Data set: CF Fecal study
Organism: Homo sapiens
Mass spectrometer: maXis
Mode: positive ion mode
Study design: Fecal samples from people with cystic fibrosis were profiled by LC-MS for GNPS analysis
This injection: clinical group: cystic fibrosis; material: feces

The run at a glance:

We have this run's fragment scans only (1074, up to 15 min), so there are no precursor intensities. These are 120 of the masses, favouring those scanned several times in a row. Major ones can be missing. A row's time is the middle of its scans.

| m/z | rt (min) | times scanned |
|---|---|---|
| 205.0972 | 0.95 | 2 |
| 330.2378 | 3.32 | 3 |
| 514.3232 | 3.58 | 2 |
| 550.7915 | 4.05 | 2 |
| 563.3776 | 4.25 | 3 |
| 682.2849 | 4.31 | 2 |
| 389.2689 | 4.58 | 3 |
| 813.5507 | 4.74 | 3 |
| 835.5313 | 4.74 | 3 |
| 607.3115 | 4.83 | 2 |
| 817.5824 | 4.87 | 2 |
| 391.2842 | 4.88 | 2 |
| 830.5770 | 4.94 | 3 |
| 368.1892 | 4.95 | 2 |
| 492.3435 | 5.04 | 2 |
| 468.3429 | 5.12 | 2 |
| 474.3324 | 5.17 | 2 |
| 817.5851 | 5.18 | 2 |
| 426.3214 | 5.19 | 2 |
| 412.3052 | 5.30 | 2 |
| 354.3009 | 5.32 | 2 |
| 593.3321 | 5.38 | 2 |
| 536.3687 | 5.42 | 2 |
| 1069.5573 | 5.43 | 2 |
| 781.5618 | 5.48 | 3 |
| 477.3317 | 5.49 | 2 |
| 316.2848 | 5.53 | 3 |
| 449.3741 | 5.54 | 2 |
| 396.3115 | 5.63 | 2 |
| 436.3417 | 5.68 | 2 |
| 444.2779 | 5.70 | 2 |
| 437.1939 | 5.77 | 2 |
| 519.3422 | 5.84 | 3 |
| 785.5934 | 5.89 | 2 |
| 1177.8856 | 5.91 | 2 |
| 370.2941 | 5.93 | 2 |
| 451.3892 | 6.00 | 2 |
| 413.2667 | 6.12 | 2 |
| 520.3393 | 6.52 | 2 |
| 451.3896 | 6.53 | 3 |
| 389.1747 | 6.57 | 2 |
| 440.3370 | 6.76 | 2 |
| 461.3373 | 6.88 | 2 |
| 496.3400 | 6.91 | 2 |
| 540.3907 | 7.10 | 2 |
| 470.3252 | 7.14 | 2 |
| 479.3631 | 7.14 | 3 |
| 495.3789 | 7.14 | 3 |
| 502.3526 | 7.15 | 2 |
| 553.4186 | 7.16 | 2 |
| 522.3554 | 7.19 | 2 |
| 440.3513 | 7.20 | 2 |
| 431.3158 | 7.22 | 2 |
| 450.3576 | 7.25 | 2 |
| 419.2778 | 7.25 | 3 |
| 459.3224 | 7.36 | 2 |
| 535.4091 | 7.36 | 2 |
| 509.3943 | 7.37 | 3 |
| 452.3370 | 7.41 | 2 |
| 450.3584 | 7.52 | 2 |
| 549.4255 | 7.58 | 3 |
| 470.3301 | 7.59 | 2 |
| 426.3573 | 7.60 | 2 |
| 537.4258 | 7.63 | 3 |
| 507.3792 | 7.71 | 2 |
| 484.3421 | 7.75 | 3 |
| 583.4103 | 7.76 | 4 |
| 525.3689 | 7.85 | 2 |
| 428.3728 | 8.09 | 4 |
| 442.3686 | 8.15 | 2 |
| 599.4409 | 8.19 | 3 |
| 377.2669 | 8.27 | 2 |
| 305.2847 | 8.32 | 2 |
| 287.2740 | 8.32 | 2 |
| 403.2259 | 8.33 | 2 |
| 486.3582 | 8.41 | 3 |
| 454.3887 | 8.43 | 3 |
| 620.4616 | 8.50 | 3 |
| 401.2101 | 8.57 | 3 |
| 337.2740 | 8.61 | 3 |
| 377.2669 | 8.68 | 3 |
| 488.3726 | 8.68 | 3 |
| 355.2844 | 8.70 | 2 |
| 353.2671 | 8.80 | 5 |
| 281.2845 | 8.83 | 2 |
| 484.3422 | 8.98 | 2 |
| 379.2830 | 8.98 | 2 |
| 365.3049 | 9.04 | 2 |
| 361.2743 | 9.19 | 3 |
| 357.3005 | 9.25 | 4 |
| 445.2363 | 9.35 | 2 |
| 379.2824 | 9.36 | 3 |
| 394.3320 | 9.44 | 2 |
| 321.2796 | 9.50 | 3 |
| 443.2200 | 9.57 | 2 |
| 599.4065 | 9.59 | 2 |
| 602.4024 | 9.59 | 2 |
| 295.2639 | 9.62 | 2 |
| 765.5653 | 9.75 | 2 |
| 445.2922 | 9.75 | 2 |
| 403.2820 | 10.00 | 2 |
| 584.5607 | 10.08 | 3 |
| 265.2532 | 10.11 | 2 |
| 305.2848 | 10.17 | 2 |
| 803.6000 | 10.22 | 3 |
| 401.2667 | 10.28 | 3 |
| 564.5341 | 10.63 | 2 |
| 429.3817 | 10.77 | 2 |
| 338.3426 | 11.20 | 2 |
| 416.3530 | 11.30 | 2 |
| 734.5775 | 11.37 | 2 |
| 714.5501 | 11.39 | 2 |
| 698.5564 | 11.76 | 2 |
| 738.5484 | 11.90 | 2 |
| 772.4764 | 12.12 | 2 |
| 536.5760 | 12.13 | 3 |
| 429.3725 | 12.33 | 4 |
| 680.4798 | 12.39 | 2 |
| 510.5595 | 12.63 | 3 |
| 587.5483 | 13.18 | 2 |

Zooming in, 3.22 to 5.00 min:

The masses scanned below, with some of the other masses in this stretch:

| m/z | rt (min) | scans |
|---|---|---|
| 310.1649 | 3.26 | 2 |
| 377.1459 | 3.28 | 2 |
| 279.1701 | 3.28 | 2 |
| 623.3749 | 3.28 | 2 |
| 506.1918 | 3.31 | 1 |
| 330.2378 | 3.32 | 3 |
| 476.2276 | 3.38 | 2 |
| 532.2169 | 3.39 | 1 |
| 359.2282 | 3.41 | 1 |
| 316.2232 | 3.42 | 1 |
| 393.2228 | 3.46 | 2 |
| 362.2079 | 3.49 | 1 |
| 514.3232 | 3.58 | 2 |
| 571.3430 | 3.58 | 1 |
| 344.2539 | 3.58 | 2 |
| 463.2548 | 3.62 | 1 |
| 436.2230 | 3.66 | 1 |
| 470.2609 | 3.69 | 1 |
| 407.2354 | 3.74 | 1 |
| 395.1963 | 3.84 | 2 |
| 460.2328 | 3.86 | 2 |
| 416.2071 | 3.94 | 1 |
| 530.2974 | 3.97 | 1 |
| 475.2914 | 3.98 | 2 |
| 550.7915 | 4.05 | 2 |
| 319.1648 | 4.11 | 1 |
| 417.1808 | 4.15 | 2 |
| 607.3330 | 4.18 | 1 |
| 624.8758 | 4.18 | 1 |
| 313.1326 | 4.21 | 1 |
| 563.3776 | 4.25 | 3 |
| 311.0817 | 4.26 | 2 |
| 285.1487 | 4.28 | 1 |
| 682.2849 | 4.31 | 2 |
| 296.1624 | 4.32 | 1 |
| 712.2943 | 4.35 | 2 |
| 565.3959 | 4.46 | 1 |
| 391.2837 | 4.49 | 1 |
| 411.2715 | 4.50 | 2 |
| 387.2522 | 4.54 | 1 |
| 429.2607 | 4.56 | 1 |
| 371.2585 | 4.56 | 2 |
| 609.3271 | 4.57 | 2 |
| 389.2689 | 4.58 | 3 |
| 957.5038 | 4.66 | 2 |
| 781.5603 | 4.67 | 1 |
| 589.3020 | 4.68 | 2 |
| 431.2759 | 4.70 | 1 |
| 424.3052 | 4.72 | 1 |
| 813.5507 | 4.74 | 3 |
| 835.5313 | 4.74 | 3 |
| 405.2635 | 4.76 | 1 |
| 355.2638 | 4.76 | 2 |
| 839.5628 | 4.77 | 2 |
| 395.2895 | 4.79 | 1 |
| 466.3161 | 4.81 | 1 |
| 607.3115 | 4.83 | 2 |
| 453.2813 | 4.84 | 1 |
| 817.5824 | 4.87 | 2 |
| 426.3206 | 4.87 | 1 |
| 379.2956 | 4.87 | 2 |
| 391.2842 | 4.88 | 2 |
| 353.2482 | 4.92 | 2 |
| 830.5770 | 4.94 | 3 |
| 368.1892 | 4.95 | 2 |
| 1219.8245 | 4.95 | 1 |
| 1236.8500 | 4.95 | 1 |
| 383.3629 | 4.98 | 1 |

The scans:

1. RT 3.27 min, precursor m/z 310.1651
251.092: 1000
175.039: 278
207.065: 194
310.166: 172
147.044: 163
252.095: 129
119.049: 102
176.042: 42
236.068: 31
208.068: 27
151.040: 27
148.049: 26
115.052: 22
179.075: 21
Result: Sinapine, C16H24NO5, [M]+, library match (level 2). SMILES COc1cc(C=CC(=O)OCC[N+](C)(C)C)cc(OC)c1O. Belongs to Phenylpropanoids and polyketides / Cinnamic acids and derivatives.
Peak assignments:
  310.166 C16H24NO5+ precursor
  251.092 C13H15O5+ from *CCOC(=O)C=Cc1cc(OC)c(O)c(OC)c1
  207.065 C11H11O4+ from *C(=O)C=Cc1cc(OC)c(O)c(OC)c1
  151.040 C8H7O3+
  147.044 C9H7O2+ coumaroyl acylium
  119.049 C8H7O+

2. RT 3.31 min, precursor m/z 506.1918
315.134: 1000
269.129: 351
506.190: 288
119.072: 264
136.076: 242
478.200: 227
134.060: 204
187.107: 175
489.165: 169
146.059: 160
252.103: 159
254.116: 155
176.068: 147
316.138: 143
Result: C27H28N3O7+; most likely C27H27N3O7 as [M+H]+. No structure assigned. Confidence 0.95. Class: Carboxylic acids and derivatives.
Peak assignments:
  506.190 C27H28N3O7+ precursor
  489.165 C27H25N2O7+ loss of NH3
  315.134 C17H19N2O4+
  269.129 C16H17N2O2+
  254.116 C13H18O5+•
  187.107 C8H15N2O3+
  136.076 C8H10NO+
  134.060 C8H8NO+
Structure candidates for C27H27N3O7 [M+H]+, most likely first:
  NC1Cc2ccc(O)c(c2)Oc2ccc(cc2)CC(C(=O)O)NC(=O)C(Cc2ccc(O)cc2)NC1=O (in silico): 0.14
  NC1Cc2ccc(cc2)Oc2cc(ccc2O)CC(C(=O)O)N=C(O)C(Cc2ccc(O)cc2)N=C1O (in silico): 0.03
  something else: 0.83

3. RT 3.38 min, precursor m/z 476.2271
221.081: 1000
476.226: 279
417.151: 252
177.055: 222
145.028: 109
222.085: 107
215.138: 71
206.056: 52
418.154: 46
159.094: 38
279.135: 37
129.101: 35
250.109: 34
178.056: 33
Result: Tentative composition C25H34NO8+. Confidence 0.62.
Peak assignments:
  476.226 C25H34NO8+ precursor
  221.081 C12H13O4+
  177.055 C10H9O3+
  145.028 C9H5O2+

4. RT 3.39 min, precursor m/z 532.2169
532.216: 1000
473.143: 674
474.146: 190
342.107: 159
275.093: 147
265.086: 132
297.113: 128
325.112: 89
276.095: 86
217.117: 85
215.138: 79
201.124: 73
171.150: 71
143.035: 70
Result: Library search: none. No confident formula. Precursor loses C3H9N to 473.143. By mass alone: 171.150 C9H19N2O+.

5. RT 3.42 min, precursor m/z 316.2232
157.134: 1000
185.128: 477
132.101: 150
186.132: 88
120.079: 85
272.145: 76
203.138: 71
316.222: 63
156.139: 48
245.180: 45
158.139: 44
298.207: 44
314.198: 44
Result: C15H30N3O4+; most likely C15H29N3O4 as [M+H]+. No structure assigned. Confidence 0.99.
Peak assignments:
  316.222 C15H30N3O4+ precursor
  203.138 C9H19N2O3+
  185.128 C9H17N2O2+
  157.134 C8H17N2O+
  156.139 C9H18NO+
  132.101 C6H14NO2+
Structure candidates for C15H29N3O4 [M+H]+, most likely first:
  Leu-Ala-Leu, CC(C)CC(N)C(=O)NC(C)C(=O)NC(CC(C)C)C(=O)O: 0.06
  Ala-Ile-Ile, CCC(C)C(NC(=O)C(NC(=O)C(C)N)C(C)CC)C(=O)O: 0.03
  Ala-Leu-Ile, CCC(C)C(NC(=O)C(CC(C)C)NC(=O)C(C)N)C(=O)O: 0.03
  something else: 0.88

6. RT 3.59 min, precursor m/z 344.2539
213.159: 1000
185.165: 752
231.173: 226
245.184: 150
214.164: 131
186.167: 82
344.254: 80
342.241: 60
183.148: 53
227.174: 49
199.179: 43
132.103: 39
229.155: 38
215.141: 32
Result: [M+H]+ of C17H33N3O4; a weak lead is Ile-Val-Leu, CCC(C)C(N)C(=O)NC(C(=O)NC(CC(C)C)C(=O)O)C(C)C or something close to it. Confidence 0.51. Class: Polypeptides.
Peak assignments:
  344.254 C17H34N3O4+ precursor
  227.174 C12H23N2O2+
  213.159 C11H21N2O2+
  185.165 C10H21N2O+

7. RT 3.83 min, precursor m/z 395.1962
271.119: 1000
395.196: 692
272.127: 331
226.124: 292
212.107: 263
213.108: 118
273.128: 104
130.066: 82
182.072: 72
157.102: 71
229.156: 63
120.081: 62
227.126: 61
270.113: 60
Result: C23H27N2O4+; most likely C23H26N2O4 as [M+H]+. No structure assigned. This scan alone may not settle the call. Confidence 0.70.
Peak assignments:
  395.196 C23H27N2O4+ precursor
  272.127 C16H18NO3+
  271.119 C16H17NO3+•
  270.113 C16H16NO3+
  226.124 C15H16NO+
  212.107 C14H14NO+
  130.066 C9H8N+
  120.081 C8H10N+

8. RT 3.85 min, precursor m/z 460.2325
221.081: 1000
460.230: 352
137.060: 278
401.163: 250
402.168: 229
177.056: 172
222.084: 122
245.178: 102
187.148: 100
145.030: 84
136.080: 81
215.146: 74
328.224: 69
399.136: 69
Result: Tentative composition C25H34NO7+. Confidence 0.66.
Peak assignments:
  460.230 C25H34NO7+ precursor
  402.168 C22H26O7+•
  245.178 C16H23NO+•
  221.081 C12H13O4+
  187.148 C14H19+
  177.056 C13H7N+•
  137.060 C8H9O2+
Structure candidates for C25H34NO7 [M]+, most likely first:
  COc1cc(CC(CO)Oc2ccc(C=CC(=O)OCC[N+](C)(C)C)cc2OC)ccc1O (in silico): 0.11
  something else: 0.89

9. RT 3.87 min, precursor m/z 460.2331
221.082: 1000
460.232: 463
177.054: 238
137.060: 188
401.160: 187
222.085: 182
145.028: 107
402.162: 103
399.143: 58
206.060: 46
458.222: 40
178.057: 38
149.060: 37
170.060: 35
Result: Tentative composition C25H34NO7+. Confidence 0.66.
Peak assignments:
  460.232 C25H34NO7+ precursor
  401.160 C22H25O7+ loss of C3H9N
  221.082 C12H13O4+
  206.060 C14H8NO+
  177.054 C10H9O3+
  145.028 C9H5O2+
  137.060 C8H9O2+
Structure candidates for C25H34NO7 [M]+, most likely first:
  COc1cc(CC(CO)Oc2ccc(C=CC(=O)OCC[N+](C)(C)C)cc2OC)ccc1O (in silico): 0.11
  something else: 0.89

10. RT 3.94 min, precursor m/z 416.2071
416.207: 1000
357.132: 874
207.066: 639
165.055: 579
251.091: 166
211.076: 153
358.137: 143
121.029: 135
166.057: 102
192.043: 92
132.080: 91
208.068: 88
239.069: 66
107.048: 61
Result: Tentative composition C23H30NO6+. Confidence 0.55.
Peak assignments:
  416.207 C23H30NO6+ precursor
  357.132 C20H21O6+ loss of C3H9N
  251.091 C13H15O5+
  239.069 C15H11O3+
  211.076 C14H11O2+
  207.066 C11H11O4+
  165.055 C9H9O3+
  132.080 C9H10N+
  121.029 C7H5O2+
  107.048 C7H7O+

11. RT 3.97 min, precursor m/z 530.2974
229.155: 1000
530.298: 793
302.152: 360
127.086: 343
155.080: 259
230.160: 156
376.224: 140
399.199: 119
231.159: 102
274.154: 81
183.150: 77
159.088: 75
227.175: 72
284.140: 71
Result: C27H40N5O6+; most likely C27H39N5O6 as [M+H]+. No structure assigned. Confidence 0.95. Class: Polypeptides.
Peak assignments:
  530.298 C27H40N5O6+ precursor
  376.224 C20H30N3O4+
  302.152 C18H22O4+•
  284.140 C16H18N3O2+
  274.154 C15H20N3O2+
  229.155 C11H21N2O3+
  227.175 C12H23N2O2+
  159.088 C5H11N4O2+
  155.080 C5H9N5O+•
  127.086 C6H11N2O+
Structure candidates for C27H39N5O6 [M+H]+, most likely first:
  CCC(C)C(NC(=O)C1CCCN1C(=O)C(Cc1ccccc1)NC(=O)C1CCCN1C(=O)CN)C(=O)O: 0.49
  CC(C)CC(NC(=O)C1CCCN1C(=O)C(Cc1ccccc1)NC(=O)C1CCCN1C(=O)CN)C(=O)O: 0.21
  something else: 0.30

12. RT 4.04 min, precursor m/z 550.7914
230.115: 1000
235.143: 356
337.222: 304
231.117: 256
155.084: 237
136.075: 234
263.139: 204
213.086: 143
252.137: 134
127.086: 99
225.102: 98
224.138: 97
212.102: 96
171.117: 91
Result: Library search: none. No confident formula. By mass alone: 171.117 C13H15+.

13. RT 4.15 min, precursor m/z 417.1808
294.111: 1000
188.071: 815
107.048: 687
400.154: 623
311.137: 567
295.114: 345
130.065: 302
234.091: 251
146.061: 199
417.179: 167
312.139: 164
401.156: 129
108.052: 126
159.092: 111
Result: C25H25N2O4+; most likely C25H24N2O4 as [M+H]+. No structure assigned. Confidence 0.96.
Peak assignments:
  417.179 C25H25N2O4+ precursor
  400.154 C25H22NO4+ loss of NH3
  294.111 C18H16NO3+
  234.091 C16H12NO+
  188.071 C11H10NO2+
  159.092 C10H11N2+
  146.061 C9H8NO+
  130.065 C9H8N+
  107.048 C7H7O+

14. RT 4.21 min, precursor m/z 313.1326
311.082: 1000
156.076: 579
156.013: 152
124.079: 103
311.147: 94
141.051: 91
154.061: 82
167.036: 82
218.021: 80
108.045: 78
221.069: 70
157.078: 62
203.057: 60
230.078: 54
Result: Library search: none. No confident formula. By mass alone: 156.076 C6H10N3O2+, 154.061 C6H8N3O2+, 108.045 C6H6NO+.

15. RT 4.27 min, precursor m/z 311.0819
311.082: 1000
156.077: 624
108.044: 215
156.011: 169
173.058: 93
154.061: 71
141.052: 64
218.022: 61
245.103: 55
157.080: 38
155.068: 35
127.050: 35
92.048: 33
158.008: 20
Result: Likely Sulfadimethoxine, COc1cc(NS(=O)(=O)c2ccc(N)cc2)nc(OC)n1 (C12H14N4O4S, [M+H]+). Confidence 0.78. Class: Benzene and substituted derivatives.
Peak assignments:
  311.082 C12H15N4O4S+ precursor
  245.103 C12H13N4O2+ loss of H2O2S
  218.022 C6H8N3O4S+ from *S(=O)(=O)Nc1cc(OC)nc(OC)n1
  173.058 C9H7N3O+•
  156.077 C6H10N3O2+ from *Nc1cc(OC)nc(OC)n1
  156.011 C6H6NO2S+ from *S(=O)(=O)c1ccc(N)cc1
  154.061 C6H8N3O2+ from *Nc1cc(OC)nc(OC)n1
  141.052 C5H7N3O2+•
  127.050 C5H7N2O2+
  108.044 C6H6NO+
Structure candidates for C12H14N4O4S [M+H]+, most likely first:
  Sulfadimethoxine, COc1cc(NS(=O)(=O)c2ccc(N)cc2)nc(OC)n1: 0.78
  sulphamoprine, COc1cc(OC)nc(NS(=O)(=O)c2ccc(N)cc2)n1: 0.09
  Sulfadoxine, COc1ncnc(NS(=O)(=O)c2ccc(N)cc2)c1OC: 0.05
  something else: 0.08

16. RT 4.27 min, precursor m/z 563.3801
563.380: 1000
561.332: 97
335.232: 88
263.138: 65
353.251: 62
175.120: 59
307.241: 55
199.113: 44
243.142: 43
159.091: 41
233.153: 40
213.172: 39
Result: The ion is C30H51N4O6+. Confidence 0.96. Class: Steroids and steroid derivatives. This scan alone may not settle the call.
Peak assignments:
  563.380 C30H51N4O6+ precursor
  335.232 C19H31N2O3+
  307.241 C23H31+
  263.138 C14H19N2O3+
  233.153 C15H21O2+
  175.120 C6H15N4O2+
  159.091 C10H11N2+

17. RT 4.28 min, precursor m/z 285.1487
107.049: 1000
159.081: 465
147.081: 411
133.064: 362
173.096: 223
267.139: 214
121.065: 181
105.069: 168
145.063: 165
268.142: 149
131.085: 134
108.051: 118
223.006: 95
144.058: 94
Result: The ion is C18H21O3+. Confidence 1.00.
Peak assignments:
  267.139 C18H19O2+ loss of H2O
  173.096 C12H13O+
  159.081 C11H11O+
  147.081 C10H11O+
  133.064 C9H9O+
  131.085 C10H11+
  121.065 C8H9O+
  107.049 C7H7O+
  105.069 C8H9+

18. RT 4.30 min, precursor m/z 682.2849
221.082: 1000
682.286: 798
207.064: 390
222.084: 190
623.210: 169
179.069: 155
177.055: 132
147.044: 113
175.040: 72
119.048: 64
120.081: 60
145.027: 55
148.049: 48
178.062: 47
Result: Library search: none. No confident formula. Precursor loses C3H9N to 623.210. By mass alone: 120.081 C8H10N+.

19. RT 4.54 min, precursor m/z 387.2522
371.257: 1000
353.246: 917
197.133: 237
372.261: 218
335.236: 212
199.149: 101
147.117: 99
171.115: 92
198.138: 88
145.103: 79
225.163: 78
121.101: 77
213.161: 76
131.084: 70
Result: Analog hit: 3alpha,6beta,7beta,12alpha-Tetrahydroxy-5beta-cholan-24-oic Acid | CC(CCC(=O)O)C1CCC2C3C(O)C(O)C4CC(O)CCC4(C)C3CC(O)C12C | [M+H-2H2O]+ | delta -2.0157 | -H2. Ion formula C24H35O4+. Treat the relationship as a lead only.
Peak assignments:
  225.163 C17H21+
  199.149 C15H19+
  197.133 C15H17+
  147.117 C11H15+

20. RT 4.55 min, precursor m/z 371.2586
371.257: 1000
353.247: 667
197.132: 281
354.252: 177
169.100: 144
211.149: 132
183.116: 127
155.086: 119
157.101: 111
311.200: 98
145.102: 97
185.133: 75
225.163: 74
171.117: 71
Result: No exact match. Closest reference: cholic acid, CC(CCC(=O)O)C1CCC2C3C(O)CC4CC(O)CCC4(C)C3CC(O)C12C ([M+H-2H2O]+ 373.2737), shifted by -2.0157 (-H2). That gives C24H35O3+. Treat the relationship as a lead only.
Peak assignments:
  371.257 C24H35O3+ precursor
  353.247 C24H33O2+ loss of H2O
  225.163 C17H21+
  211.149 C16H19+
  197.132 C15H17+
  185.133 C14H17+
  183.116 C14H15+
  171.117 C13H15+
  169.100 C13H13+
  157.101 C12H13+
  155.086 C12H11+
  145.102 C11H13+

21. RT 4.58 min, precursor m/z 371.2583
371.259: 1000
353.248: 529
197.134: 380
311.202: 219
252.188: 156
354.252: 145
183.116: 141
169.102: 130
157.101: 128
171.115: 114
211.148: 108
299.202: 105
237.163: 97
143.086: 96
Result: The ion is C24H35O3+.

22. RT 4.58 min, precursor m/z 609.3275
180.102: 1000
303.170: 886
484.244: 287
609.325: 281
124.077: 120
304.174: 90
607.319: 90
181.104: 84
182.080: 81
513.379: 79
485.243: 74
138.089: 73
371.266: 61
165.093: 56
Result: C33H45N4O7+; most likely C33H44N4O7 as [M+H]+. No structure assigned. Confidence 0.84. Class: Tetrapyrroles and derivatives.
Peak assignments:
  485.243 C30H33N2O4+
  484.244 C26H34N3O6+
  371.266 C18H35N4O4+
  303.170 C17H23N2O3+
  180.102 C10H14NO2+

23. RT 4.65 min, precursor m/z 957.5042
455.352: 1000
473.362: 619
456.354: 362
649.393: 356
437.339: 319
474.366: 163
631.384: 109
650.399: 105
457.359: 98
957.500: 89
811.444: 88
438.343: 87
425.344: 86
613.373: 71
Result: C48H77O19+; most likely C48H76O19 as [M+H]+. No structure assigned. Confidence 0.88.
Peak assignments:
  957.500 C48H77O19+ precursor
  811.444 C42H67O15+
  649.393 C36H57O10+
  631.384 C36H55O9+
  613.373 C36H53O8+
  473.362 C30H49O4+
  455.352 C30H47O3+
  437.339 C30H45O2+
Structure candidates for C48H76O19 [M+H]+, most likely first:
  CC1OC(OC2C(OC3C(OC4CCC5(C)C(CCC6(C)C5CC=C5C7CC(C)(C)CC(O)C7(C)CC(=O)C56C)C4(C)CO)OC(C(=O)O)C(O)C3O)OC(CO)C(O)C2O)C(O)C(O)C1O: 0.07
  CC1OC(OC2C(OC3C(OC4CCC5(C)C(CCC6(C)C5C(=O)C=C5C7CC(C)(C)CC(O)C7(C)CCC56C)C4(C)CO)OC(C(=O)O)C(O)C3O)OC(CO)C(O)C2O)C(O)C(O)C1O: 0.04
  something else: 0.89

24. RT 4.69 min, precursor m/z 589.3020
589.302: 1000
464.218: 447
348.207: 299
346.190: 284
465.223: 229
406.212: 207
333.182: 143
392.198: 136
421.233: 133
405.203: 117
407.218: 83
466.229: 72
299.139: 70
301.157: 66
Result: C33H41N4O6+; most likely C33H40N4O6 as [M+H]+. No structure assigned. Confidence 0.82. Class: Tetrapyrroles and derivatives.
Peak assignments:
  589.302 C33H41N4O6+ precursor
  465.223 C26H31N3O5+•
  464.218 C26H30N3O5+
  421.233 C22H33N2O6+
  406.212 C24H28N3O3+
  405.203 C21H29N2O6+
  392.198 C23H26N3O3+
  348.207 C22H26N3O+
  346.190 C22H24N3O+
  333.182 C21H23N3O+•
  299.139 C17H19N2O3+
Structure candidates for C33H40N4O6 [M+H]+, most likely first:
  CC=C1C(=CC2=NC(=Cc3[nH]c(CC4NC(=O)C(CC)=C4C)c(C)c3CCC(=O)O)C(CCC(=O)O)=C2C)NC(=O)C1C (in silico): 0.10
  something else: 0.90

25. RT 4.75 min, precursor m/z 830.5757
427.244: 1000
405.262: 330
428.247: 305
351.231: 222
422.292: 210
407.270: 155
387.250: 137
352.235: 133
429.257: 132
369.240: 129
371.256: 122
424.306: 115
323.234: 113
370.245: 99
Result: Tentative composition C48H80NO10+. Another ion of the same compound would help confirm this.

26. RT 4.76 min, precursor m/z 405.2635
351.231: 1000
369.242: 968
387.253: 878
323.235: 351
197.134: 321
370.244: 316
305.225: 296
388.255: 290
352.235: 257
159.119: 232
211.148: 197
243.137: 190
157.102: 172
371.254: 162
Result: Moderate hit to 3a-7,12-diketo-cholanic-acid, CC(CCC(=O)O)C1CCC2C3C(=O)CC4CC(O)CCC4(C)C3CC(=O)C12C; C24H36O5 as [M+H]+. The formula is firmer than the structure. Compound class: Steroids and steroid derivatives.
Peak assignments:
  387.253 C24H35O4+ loss of H2O
  369.242 C24H33O3+ loss of 2 H2O
  351.231 C24H31O2+ loss of 3 H2O
  323.235 C23H31O+
  305.225 C23H29+
  243.137 C16H19O2+
  211.148 C16H19+

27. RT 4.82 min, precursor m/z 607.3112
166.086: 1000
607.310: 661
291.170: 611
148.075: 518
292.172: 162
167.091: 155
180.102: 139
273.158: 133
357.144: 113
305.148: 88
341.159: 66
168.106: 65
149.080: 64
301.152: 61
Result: C33H43N4O7+; most likely C33H42N4O7 as [M+H]+. No structure assigned. Confidence 0.71. Class: Tetrapyrroles and derivatives.
Peak assignments:
  607.310 C33H43N4O7+ precursor
  357.144 C19H21N2O5+
  341.159 C17H25O7+
  305.148 C16H21N2O4+
  291.170 C16H23N2O3+
  273.158 C16H21N2O2+
  180.102 C10H14NO2+
  166.086 C9H12NO2+
  148.075 C9H10NO+

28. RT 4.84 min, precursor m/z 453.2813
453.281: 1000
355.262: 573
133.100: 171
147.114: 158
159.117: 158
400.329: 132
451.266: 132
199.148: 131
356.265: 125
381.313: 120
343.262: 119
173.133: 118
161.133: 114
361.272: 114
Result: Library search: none. No confident formula. By mass alone: 161.133 C12H17+, 159.117 C12H15+.

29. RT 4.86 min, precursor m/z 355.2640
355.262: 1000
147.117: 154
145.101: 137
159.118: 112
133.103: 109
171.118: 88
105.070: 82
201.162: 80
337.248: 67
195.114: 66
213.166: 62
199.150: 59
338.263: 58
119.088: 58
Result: The ion is C24H35O2+. May be an in-source fragment.

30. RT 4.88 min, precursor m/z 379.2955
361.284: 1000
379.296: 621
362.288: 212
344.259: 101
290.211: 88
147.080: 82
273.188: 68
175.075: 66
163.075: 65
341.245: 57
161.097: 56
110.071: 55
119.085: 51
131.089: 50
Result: C22H39N2O3+; most likely C22H38N2O3 as [M+H]+. No structure assigned. Confidence 0.77.
Peak assignments:
  379.296 C22H39N2O3+ precursor
  361.284 C22H37N2O2+ loss of H2O
  344.259 C22H34NO2+ loss of H2O + NH3
  290.211 C18H28NO2+ loss of C4H11NO
  175.075 C11H11O2+
  163.075 C10H11O2+
  161.097 C11H13O+
  147.080 C10H11O+
  119.085 C9H11+

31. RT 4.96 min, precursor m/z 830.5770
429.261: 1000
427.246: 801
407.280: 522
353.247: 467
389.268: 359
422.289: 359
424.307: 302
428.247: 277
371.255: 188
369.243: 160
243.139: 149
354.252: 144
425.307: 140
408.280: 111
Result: Tentative composition C48H80NO10+. Another ion of the same compound would help confirm this. Confidence 0.88.
Peak assignments:
  429.261 C26H37O5+
  427.246 C26H35O5+
  424.307 C24H42NO5+
  422.289 C24H40NO5+
  408.280 C31H36+•
  407.280 C24H39O5+
  389.268 C24H37O4+
  369.243 C24H33O3+
  353.247 C24H33O2+

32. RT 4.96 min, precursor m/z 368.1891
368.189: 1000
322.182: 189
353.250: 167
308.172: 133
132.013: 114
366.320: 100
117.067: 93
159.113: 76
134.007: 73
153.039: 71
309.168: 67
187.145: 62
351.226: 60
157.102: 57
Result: Tentative composition C19H30NO4S+. This scan alone may not settle the call.

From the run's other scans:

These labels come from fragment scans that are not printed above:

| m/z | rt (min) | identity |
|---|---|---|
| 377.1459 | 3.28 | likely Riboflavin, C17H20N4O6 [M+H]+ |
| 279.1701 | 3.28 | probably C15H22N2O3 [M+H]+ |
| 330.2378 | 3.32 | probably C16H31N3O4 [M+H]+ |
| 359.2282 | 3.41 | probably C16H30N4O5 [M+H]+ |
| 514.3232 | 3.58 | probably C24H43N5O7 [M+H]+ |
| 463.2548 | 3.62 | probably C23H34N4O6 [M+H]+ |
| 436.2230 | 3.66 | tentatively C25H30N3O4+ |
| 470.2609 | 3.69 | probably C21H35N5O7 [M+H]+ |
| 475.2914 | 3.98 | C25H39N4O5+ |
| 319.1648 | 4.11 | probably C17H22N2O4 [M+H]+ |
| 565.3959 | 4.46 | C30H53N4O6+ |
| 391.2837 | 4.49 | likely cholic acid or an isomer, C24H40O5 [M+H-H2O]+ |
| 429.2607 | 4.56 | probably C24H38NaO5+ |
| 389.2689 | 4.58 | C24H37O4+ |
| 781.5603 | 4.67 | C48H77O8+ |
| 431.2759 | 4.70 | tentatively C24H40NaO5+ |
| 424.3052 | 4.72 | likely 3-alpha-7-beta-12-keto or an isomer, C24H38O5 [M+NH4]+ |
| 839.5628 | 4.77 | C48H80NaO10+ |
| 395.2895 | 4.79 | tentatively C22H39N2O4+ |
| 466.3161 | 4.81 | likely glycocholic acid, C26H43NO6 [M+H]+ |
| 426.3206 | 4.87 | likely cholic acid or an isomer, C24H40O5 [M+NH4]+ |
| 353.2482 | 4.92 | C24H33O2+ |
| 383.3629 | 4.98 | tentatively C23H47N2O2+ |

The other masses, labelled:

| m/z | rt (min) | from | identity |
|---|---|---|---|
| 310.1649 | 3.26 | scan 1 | putatively Sinapine, C16H24NO5 [M]+ |
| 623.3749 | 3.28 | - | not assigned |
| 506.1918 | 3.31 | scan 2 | probably C27H27N3O7 [M+H]+ |
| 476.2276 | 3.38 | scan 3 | tentatively C25H34NO8+ |
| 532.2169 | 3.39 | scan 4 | not assigned |
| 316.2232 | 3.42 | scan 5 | probably C15H29N3O4 [M+H]+ |
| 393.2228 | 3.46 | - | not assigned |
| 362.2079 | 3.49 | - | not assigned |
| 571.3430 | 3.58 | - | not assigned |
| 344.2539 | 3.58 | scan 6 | tentatively Ile-Val-Leu or an isomer, C17H33N3O4 [M+H]+ |
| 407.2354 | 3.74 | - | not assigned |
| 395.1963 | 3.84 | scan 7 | probably C23H26N2O4 [M+H]+ |
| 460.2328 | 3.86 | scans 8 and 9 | tentatively C25H34NO7+ |
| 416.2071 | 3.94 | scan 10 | tentatively C23H30NO6+ |
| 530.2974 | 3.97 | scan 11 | probably C27H39N5O6 [M+H]+ |
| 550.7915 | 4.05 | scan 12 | not assigned |
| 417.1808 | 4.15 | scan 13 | probably C25H24N2O4 [M+H]+ |
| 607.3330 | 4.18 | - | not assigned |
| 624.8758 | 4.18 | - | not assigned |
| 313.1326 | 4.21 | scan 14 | not assigned |
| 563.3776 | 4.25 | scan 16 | probably C30H51N4O6+ |
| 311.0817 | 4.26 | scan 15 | likely Sulfadimethoxine, C12H14N4O4S [M+H]+, often an added standard |
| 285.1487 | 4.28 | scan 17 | C18H21O3+ |
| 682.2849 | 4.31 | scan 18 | not assigned |
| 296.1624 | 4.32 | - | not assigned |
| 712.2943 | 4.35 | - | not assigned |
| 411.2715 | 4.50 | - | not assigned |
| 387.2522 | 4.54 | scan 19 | C24H35O4+ |
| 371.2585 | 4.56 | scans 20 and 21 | C24H35O3+ |
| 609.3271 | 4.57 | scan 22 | probably C33H44N4O7 [M+H]+ |
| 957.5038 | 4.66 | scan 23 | probably C48H76O19 [M+H]+ |
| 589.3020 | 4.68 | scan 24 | probably C33H40N4O6 [M+H]+ |
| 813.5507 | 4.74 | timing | probably [2M+H]+ of the molecule that gives 424.3052 (likely 3-alpha-7-beta-12-keto or an isomer) |
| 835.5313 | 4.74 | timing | probably [2M+Na]+ of the molecule that gives 424.3052 (likely 3-alpha-7-beta-12-keto or an isomer) |
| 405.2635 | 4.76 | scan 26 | tentatively 3a-7,12-diketo-cholanic-acid or an isomer, C24H36O5 [M+H]+ |
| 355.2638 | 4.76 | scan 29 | probably C24H35O2+ |
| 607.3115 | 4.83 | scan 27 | probably C33H42N4O7 [M+H]+ |
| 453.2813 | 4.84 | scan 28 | not assigned |
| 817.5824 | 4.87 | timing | probably [2M+H]+ of the molecule that gives 426.3206 (likely cholic acid or an isomer) |
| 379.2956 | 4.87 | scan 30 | probably C22H38N2O3 [M+H]+ |
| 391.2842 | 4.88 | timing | probably [M+H-H2O]+ of the molecule that gives 426.3206 (likely cholic acid or an isomer) |
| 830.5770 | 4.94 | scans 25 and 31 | tentatively C48H80NO10+ |
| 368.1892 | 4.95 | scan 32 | tentatively C19H30NO4S+ |
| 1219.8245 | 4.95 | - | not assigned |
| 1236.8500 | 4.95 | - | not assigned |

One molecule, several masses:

- At 4.72 min, 3 masses probably come from one molecule, likely 3-alpha-7-beta-12-keto or an isomer (C24H38O5): 424.3052 [M+NH4]+, 813.5507 [2M+H]+ and 835.5313 [2M+Na]+.
- At 4.87 min, 3 masses probably come from one molecule, likely cholic acid or an isomer (C24H40O5): 426.3206 [M+NH4]+, 391.2842 [M+H-H2O]+ and 817.5824 [2M+H]+.